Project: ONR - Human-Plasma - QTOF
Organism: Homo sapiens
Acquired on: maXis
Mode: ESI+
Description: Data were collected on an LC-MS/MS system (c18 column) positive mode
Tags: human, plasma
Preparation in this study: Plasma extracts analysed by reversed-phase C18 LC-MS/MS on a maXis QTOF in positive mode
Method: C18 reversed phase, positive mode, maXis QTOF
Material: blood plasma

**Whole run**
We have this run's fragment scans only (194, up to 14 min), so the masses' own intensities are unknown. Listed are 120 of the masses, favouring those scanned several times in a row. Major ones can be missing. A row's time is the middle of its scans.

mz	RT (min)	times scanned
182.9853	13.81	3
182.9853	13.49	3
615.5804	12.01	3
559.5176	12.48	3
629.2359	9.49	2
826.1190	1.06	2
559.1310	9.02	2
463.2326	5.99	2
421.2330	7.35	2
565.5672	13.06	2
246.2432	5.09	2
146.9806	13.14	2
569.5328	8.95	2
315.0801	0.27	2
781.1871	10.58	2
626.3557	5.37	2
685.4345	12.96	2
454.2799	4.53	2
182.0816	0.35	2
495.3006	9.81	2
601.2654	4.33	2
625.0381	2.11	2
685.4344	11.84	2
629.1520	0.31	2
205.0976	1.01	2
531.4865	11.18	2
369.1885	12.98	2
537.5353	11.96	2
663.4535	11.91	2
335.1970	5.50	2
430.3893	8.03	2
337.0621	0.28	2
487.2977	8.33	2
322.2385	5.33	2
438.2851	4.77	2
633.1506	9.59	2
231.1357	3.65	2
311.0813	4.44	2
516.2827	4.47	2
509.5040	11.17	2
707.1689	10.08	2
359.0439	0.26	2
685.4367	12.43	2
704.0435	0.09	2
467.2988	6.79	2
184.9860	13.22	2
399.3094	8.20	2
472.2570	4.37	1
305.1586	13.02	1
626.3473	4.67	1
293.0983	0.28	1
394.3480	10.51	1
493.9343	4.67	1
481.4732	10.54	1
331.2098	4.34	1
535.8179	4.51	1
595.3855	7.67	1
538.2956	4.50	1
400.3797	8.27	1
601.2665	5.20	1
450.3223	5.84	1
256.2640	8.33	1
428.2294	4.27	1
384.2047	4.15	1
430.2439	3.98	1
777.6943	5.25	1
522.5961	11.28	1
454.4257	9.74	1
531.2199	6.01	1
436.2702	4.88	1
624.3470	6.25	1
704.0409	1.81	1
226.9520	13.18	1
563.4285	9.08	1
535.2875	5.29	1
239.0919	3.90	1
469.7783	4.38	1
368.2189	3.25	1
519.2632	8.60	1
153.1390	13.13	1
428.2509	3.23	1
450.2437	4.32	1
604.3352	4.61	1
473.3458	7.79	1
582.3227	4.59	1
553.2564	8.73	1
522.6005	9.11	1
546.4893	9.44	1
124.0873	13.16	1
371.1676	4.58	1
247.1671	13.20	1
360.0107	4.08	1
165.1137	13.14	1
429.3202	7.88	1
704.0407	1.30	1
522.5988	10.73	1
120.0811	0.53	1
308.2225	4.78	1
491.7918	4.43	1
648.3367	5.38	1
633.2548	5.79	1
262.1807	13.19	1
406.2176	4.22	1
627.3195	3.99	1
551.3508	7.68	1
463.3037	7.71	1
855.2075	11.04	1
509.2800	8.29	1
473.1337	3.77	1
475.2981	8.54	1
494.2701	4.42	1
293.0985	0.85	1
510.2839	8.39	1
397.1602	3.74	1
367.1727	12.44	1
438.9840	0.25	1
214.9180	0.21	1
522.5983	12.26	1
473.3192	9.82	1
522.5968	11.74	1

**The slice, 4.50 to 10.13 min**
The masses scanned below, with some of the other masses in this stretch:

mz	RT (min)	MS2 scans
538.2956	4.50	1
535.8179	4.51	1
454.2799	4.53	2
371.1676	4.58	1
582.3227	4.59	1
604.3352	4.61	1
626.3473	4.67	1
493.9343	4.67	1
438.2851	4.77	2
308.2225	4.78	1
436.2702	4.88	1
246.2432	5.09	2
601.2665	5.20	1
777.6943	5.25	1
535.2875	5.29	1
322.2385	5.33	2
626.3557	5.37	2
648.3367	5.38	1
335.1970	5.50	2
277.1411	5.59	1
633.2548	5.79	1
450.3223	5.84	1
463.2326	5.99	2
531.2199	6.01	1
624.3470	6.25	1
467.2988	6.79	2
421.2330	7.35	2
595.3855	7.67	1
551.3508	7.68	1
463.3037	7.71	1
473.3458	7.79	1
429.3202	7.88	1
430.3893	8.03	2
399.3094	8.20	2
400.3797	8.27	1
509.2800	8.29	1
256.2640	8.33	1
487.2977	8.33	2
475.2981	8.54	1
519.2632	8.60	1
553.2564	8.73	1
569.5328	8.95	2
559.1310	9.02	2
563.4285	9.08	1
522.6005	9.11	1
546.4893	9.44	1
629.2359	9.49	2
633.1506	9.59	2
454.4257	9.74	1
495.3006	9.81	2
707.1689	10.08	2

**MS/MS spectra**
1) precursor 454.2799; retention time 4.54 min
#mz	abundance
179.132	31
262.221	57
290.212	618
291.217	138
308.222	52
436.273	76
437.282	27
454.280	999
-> Peaks explained: 308.222 C18H30NO3+, 290.212 C18H28NO2+. C24H40NO7+; most likely C24H39NO7 as [M+H]+. No structure assigned. Estimated probability 0.87.

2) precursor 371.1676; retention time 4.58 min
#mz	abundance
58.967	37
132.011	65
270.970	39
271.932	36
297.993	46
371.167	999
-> Ion formula probably C16H28NaO8+. This scan alone may not settle the call.

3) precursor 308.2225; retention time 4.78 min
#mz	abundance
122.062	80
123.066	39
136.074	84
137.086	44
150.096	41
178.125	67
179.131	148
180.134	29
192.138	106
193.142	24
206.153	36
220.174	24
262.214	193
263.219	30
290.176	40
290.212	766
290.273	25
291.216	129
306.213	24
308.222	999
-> Mass differences fit H2O to 290.212. C18H30NO3+; most likely C18H29NO3 as [M+H]+. No structure assigned. This scan alone may not settle the call. Estimated probability 0.90.
Ranked candidates for C18H29NO3 [M+H]+:
  1-hydroxy-12-(5-hydroxy-6-methylpyridin-2-yl)dodecan-6-one, Cc1nc(CCCCCCC(=O)CCCCCO)ccc1O: 0.05
  12-(4-hydroxyanilino)dodecanoic acid, O=C(O)CCCCCCCCCCCNc1ccc(O)cc1: 0.03
  O=C(O)CC1(CN2CC3(CCCCC3)CC2=O)CCCCC1: 0.03
  not listed: 0.89

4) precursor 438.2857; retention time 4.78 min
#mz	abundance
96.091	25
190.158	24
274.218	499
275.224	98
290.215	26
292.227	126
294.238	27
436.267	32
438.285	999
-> Mass differences fit C6H10O4 to 292.227. Ion formula probably C24H40NO6+. Estimated probability 0.57.

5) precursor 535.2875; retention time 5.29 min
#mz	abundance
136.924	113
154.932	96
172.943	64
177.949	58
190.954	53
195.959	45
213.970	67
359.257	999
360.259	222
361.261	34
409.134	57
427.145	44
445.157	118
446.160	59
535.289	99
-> Mass differences fit C6H8O6 to 359.257. C27H44NaO9+; most likely C27H44O9 as [M+Na]+. No structure assigned. Estimated probability 0.91. Class: Steroids and steroid derivatives. This scan alone may not settle the call.
Ranked candidates for C27H44O9 [M+Na]+:
  Pregnanetriol 3a-O-b-glucuronide, CC(O)C1(O)CCC2C3CCC4CC(OC5OC(C(=O)O)C(O)C(O)C5O)CCC4(C)C3CCC21C: 0.08
  CC(O)C1CCC2C3CC(O)C4CC(OC5OC(C(=O)O)C(O)C(O)C5O)CCC4(C)C3CCC12C: 0.04
  not listed: 0.88

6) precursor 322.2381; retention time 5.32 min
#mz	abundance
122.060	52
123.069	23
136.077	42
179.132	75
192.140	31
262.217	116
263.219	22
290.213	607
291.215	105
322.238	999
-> Mass differences fit CH4O to 290.213, C2H4O2 to 262.217. C19H32NO3+; most likely C19H31NO3 as [M+H]+. No structure assigned. This scan alone may not settle the call. Estimated probability 0.90.

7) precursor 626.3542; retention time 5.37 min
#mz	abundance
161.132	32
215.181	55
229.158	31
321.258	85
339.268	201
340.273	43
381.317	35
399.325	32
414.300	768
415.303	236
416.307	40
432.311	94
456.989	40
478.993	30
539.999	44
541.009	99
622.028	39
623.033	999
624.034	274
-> C32H52NO11+; most likely C32H51NO11 as [M+H]+. No structure assigned. Some main peaks are unassigned, so the spectrum may be mixed.

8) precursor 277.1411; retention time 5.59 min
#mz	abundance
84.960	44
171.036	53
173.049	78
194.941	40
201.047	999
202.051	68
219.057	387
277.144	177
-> Ion formula C14H22NaO4+; adduct and structure open. Another ion of the same compound would help confirm this. Some main peaks are unassigned, so the spectrum may be mixed.

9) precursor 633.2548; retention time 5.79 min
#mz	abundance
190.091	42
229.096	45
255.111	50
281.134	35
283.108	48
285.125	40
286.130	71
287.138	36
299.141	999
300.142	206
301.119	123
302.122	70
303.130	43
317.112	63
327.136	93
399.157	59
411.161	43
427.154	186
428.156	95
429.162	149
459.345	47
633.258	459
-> Ion formula probably C33H37N4O9+. Estimated probability 0.66.

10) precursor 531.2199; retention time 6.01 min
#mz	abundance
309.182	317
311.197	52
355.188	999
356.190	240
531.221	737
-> Mass differences fit C6H8O6 to 355.188. C26H36NaO10+; most likely C26H36O10 as [M+Na]+. No structure assigned. Estimated probability 0.89.

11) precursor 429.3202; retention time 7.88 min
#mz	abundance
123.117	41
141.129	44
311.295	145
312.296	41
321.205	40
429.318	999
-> Ion formula probably C24H45O6+. Estimated probability 0.84.

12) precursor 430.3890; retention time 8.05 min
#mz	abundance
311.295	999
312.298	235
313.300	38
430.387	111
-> [M]+ of C25H52NO4; a weak lead is bis(2-hydroxyethyl)-methyl-(2-octadecanoyloxyethyl)azanium, CCCCCCCCCCCCCCCCCC(=O)OCC[N+](C)(CCO)CCO or something close to it. Estimated probability 0.62.

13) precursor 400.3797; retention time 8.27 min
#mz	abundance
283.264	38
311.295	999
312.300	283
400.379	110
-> Ion formula probably C24H50NO3+. Estimated probability 0.86.
Ranked candidates for C24H50NO3 [M]+:
  2-hydroxyethyl-dimethyl-(2-octadecanoyloxyethyl)azanium, CCCCCCCCCCCCCCCCCC(=O)OCC[N+](C)(C)CCO: 0.45
  not listed: 0.55

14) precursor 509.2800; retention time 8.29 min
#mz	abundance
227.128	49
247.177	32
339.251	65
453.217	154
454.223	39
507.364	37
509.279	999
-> Mass differences fit C4H8 to 453.217. Ion formula C29H43NaO4P+; adduct and structure open. Another ion of the same compound would help confirm this.

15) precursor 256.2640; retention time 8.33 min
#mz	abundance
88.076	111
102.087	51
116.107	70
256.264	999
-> C16H34NO+; most likely C16H33NO as [M+H]+. No structure assigned. Estimated probability 0.81.
Ranked candidates for C16H33NO [M+H]+:
  Palmitamide, CCCCCCCCCCCCCCCC(N)=O: 0.32
  N-tetradecylacetamide, CCCCCCCCCCCCCCNC(C)=O: 0.15
  N-(12-methyltridecyl)acetamide, CC(=O)NCCCCCCCCCCCC(C)C: 0.09
  N-dodecylbutanamide, CCCCCCCCCCCCNC(=O)CCC: 0.06
  N-methylpentadecanamide, CCCCCCCCCCCCCCC(=O)NC: 0.05
  not listed: 0.33

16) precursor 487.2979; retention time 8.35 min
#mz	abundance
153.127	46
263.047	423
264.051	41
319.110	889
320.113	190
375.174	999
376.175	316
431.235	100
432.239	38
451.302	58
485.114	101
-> [M+H]+ of C29H43O4P; best candidate, uncertain: CC(C)(C)c1cc2c(c(C(C)(C)C)c1)OP(=O)(O)Oc1c(cc(C(C)(C)C)cc1C(C)(C)C)C2. Estimated probability 0.58. Class: Organic phosphoric acids and derivatives.
Ranked candidates for C29H43O4P [M+H]+:
  CC(C)(C)c1cc2c(c(C(C)(C)C)c1)OP(=O)(O)Oc1c(cc(C(C)(C)C)cc1C(C)(C)C)C2: 0.58
  not listed: 0.42

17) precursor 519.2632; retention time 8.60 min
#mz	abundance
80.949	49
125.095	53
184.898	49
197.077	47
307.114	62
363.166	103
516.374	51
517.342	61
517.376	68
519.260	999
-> Ion formula probably C32H36N2NaO3+. Another ion of the same compound would help confirm this.

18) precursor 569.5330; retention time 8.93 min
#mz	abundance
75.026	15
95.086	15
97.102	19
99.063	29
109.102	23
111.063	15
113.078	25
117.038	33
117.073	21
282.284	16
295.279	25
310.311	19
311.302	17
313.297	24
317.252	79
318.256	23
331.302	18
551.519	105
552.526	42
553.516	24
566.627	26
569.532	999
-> Small ions: 97.102 C7H13+, 95.086 C7H11+. Tentative formulas, best first: C36H73O2S+, score 0.16. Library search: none.

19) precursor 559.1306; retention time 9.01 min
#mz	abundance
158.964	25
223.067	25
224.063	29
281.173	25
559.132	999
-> Reads as siloxane background ion. This scan alone may not settle the call. Estimated probability 0.93.

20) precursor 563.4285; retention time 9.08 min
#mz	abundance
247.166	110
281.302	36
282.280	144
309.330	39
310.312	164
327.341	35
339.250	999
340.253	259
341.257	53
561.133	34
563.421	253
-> Ion formula probably C32H60NaO6+. This scan alone may not settle the call. Estimated probability 0.73.

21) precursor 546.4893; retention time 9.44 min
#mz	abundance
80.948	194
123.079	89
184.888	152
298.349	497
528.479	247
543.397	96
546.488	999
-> Mass differences fit H2O to 528.479. Ion formula probably C35H64NO3+. This scan alone may not settle the call.

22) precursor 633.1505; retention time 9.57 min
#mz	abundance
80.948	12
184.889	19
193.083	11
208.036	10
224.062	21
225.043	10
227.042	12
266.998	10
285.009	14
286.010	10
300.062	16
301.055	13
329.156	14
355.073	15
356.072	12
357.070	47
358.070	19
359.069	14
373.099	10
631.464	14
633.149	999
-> Reads as siloxane background ion. This scan alone may not settle the call. Estimated probability 0.93.

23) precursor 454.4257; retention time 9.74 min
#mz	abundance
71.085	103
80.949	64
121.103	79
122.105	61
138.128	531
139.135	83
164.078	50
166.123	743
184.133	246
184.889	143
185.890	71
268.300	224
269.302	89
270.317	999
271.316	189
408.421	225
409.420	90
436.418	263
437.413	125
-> Mass differences fit CH2O2 to 408.421. [M+H]+ of C28H55NO3; a weak lead is 10-(octadecylamino)-10-oxodecanoic acid, CCCCCCCCCCCCCCCCCCNC(=O)CCCCCCCCC(=O)O or something close to it. Estimated probability 0.68. Class: Fatty Acyls.

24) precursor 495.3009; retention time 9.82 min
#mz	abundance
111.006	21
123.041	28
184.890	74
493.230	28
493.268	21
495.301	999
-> Ion formula probably C33H39N2O2+. This scan alone may not settle the call.

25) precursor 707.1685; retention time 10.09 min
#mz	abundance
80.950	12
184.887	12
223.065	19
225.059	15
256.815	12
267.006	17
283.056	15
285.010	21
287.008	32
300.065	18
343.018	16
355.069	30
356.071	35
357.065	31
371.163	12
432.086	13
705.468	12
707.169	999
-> Reads as siloxane background ion. This scan alone may not settle the call. Estimated probability 0.93.

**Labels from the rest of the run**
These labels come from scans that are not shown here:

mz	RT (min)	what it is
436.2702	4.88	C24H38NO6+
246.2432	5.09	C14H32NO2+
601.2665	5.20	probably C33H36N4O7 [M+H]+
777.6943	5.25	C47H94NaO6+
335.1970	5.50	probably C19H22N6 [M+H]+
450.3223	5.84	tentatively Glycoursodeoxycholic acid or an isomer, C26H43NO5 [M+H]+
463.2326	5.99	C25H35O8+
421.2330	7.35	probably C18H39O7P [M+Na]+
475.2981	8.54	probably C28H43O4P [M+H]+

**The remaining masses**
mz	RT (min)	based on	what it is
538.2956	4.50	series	probably a PEG-type polymer or detergent, in a series 44.026 Da apart in neutral mass
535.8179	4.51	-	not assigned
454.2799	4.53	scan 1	probably C24H39NO7 [M+H]+
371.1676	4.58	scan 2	tentatively C16H28NaO8+
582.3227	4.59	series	probably a PEG-type polymer or detergent, in a series 44.026 Da apart in neutral mass
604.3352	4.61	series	probably a PEG-type polymer or detergent, in a series 44.026 Da apart in neutral mass
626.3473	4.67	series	probably a PEG-type polymer or detergent, in a series 44.026 Da apart in neutral mass
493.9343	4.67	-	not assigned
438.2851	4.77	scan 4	tentatively C24H40NO6+
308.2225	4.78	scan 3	probably C18H29NO3 [M+H]+
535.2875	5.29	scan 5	probably C27H44O9 [M+Na]+
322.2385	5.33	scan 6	probably C19H31NO3 [M+H]+
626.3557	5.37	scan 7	probably C32H51NO11 [M+H]+ (the spectrum may be mixed)
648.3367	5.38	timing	probably [M+Na]+ of the molecule that gives 626.3557 (C32H51NO11)
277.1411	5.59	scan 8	probably C14H22NaO4+ (the spectrum may be mixed)
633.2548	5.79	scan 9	tentatively C33H37N4O9+
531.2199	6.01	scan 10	probably C26H36O10 [M+Na]+
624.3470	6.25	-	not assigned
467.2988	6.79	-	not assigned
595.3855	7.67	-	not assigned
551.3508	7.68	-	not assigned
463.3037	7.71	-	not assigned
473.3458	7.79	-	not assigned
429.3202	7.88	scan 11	tentatively C24H45O6+
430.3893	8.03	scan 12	tentatively bis(2-hydroxyethyl)-methyl-(2-octadecanoyloxyethyl)azanium or an isomer, C25H52NO4 [M]+, usually a lab contaminant
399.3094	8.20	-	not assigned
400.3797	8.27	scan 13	tentatively C24H50NO3+
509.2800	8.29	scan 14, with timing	probably [M+Na]+ of the molecule that gives 487.2977 (C29H43O4P), usually a lab contaminant
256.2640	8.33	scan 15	probably C16H33NO [M+H]+
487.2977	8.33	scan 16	tentatively CC(C)(C)c1cc2c(c(C(C)(C)C)c1)OP(=O)(O)Oc1c(cc(C(C)(C)C)cc1C(C)(C)C)C2, C29H43O4P [M+H]+, usually a lab contaminant
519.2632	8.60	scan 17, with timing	tentatively C32H36N2NaO3+, though it may just be [M+2Na-H]+ of the molecule that gives 475.2981 (C28H43O4P)
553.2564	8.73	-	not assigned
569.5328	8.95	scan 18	not assigned
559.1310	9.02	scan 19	probably a siloxane background ion
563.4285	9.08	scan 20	tentatively C32H60NaO6+
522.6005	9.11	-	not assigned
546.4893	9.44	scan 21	tentatively C35H64NO3+
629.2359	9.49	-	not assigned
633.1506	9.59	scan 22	probably a siloxane background ion
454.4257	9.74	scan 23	tentatively 10-(octadecylamino)-10-oxodecanoic acid or an isomer, C28H55NO3 [M+H]+, usually a lab contaminant
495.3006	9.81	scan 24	tentatively C33H39N2O2+
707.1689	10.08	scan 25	probably a siloxane background ion

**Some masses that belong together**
- At 5.37 min, 2 masses probably come from one molecule, C32H51NO11: 626.3557 [M+H]+ and 648.3367 [M+Na]+.
- At 8.33 min, 2 masses probably come from one molecule, tentatively CC(C)(C)c1cc2c(c(C(C)(C)C)c1)OP(=O)(O)Oc1c(cc(C(C)(C)C)cc1C(C)(C)C)C2 (C29H43O4P), usually a lab contaminant: 487.2977 [M+H]+ and 509.2800 [M+Na]+.